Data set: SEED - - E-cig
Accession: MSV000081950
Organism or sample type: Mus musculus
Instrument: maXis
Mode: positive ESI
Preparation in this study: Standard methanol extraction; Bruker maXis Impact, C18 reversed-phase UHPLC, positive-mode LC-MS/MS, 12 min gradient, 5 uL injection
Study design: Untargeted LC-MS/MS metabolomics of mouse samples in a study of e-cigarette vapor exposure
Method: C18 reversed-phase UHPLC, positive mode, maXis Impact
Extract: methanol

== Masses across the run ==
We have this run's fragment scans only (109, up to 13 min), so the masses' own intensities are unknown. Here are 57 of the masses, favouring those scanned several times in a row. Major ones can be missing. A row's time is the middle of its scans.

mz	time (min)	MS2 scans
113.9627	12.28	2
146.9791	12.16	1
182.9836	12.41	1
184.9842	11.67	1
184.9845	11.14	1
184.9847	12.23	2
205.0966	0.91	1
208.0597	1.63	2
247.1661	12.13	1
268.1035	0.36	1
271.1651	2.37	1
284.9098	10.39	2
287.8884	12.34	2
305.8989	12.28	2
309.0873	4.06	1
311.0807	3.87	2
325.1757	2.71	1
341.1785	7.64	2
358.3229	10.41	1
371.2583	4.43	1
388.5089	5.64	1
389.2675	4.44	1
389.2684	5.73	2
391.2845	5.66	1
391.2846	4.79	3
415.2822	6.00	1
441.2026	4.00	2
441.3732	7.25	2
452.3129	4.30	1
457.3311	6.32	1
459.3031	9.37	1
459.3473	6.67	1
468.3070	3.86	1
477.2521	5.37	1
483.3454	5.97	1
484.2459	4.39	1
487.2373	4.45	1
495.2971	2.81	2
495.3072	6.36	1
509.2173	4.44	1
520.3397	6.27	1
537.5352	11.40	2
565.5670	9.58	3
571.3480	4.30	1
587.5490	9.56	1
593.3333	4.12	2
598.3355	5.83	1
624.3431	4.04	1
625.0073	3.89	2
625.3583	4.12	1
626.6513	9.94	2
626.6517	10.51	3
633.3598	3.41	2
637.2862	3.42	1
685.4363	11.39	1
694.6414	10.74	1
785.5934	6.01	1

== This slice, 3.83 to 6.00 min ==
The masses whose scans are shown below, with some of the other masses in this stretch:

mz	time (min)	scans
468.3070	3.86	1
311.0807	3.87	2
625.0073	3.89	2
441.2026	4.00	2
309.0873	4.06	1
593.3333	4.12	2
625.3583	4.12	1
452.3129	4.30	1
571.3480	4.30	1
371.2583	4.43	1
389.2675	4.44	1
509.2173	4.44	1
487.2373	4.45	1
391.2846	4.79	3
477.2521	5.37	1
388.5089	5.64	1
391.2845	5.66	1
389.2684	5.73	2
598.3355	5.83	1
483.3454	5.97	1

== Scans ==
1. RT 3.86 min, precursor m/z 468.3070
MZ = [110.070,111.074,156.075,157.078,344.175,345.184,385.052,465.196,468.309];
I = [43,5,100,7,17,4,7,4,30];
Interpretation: Likely formula C24H41N3O6 ([M+H]+, ion C24H42N3O6+). Estimated probability 0.88. Class: Carboxylic acids and derivatives. This scan alone may not settle the call.
Peaks:
110.070: C5H8N3+
156.075: C6H10N3O2+
468.309: C24H42N3O6+ precursor

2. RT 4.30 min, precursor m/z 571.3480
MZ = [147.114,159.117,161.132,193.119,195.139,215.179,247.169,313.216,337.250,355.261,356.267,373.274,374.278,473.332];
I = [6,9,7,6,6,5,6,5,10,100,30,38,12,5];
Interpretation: The ion is C30H51O10+. Much of the strong signal is not assigned to this ion.

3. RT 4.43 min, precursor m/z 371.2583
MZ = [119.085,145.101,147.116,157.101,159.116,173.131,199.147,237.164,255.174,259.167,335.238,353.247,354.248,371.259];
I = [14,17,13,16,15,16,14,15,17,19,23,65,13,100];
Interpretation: Precursor loses H2O to 353.247. Fragments with one fitting formula: 159.116 C12H15+, 157.101 C12H13+, 147.116 C11H15+, 145.101 C11H13+, 119.085 C9H11+.

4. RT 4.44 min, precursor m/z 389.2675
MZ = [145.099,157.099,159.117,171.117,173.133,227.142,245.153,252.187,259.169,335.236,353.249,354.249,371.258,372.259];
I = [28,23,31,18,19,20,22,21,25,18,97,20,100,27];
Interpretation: The ion is C24H37O4+. This scan alone may not settle the call.

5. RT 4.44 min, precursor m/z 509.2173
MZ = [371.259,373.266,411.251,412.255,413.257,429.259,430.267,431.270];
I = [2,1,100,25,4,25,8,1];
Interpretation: Ion formula probably C24H38NaO8S+. Another ion of the same compound would help confirm this.

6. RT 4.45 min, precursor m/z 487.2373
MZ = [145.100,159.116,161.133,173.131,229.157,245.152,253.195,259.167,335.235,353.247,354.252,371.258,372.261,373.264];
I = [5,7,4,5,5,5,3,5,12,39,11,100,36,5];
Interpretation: Ion formula probably C24H39O8S+. Estimated probability 0.77. Class: Steroids and steroid derivatives.
Peaks:
145.100: C11H13+
159.116: C12H15+
173.131: C13H17+
229.157: C16H21O+
245.152: C16H21O2+
259.167: C17H23O2+
353.247: C21H37O2S+
371.258: C21H39O3S+
Structure candidates for C24H38O8S [M+H]+, most likely first:
CC(CCC(=O)O)C1CCC2C3C(OS(=O)(=O)O)CC4CC(=O)CCC4(C)C3CC(O)C12C (0.22)
CC(CCC(=O)O)C1CCC2C3C(O)C=C4CC(OS(=O)(=O)O)CCC4(C)C3CC(O)C12C (in silico) (0.03)
not listed (0.75)

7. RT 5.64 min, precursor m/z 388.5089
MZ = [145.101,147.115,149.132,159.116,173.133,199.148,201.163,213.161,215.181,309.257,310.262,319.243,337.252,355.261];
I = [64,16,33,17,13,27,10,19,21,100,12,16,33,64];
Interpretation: Fragments with one fitting formula: 159.116 C12H15+, 149.132 C11H17+, 147.115 C11H15+, 145.101 C11H13+.

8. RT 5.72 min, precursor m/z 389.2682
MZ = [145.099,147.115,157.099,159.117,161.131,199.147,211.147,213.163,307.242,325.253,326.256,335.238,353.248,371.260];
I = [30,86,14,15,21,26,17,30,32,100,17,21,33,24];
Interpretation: Fragments with one fitting formula: 161.131 C12H17+, 159.117 C12H15+, 147.115 C11H15+.

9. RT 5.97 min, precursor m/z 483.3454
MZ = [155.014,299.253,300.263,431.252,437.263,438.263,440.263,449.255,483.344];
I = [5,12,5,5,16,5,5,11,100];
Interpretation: Ion formula probably C29H48NaO4+. Another ion of the same compound would help confirm this.

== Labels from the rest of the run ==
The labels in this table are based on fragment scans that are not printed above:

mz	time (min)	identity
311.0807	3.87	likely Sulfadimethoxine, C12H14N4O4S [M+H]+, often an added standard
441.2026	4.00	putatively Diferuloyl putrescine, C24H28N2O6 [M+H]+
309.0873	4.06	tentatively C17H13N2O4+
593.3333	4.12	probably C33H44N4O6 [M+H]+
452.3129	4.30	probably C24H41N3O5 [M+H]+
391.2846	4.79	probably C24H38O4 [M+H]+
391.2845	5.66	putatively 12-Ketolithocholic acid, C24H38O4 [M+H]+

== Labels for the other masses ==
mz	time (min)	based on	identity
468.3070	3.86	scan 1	probably C24H41N3O6 [M+H]+
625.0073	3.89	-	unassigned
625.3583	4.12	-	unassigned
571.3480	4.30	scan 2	probably C30H51O10+ (the spectrum may be mixed)
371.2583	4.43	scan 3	unassigned
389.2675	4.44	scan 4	probably C24H37O4+
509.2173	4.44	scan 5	tentatively C24H38NaO8S+
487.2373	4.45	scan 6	tentatively C24H39O8S+
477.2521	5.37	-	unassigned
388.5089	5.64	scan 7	unassigned
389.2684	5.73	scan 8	unassigned
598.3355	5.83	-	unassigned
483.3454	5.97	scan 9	tentatively C29H48NaO4+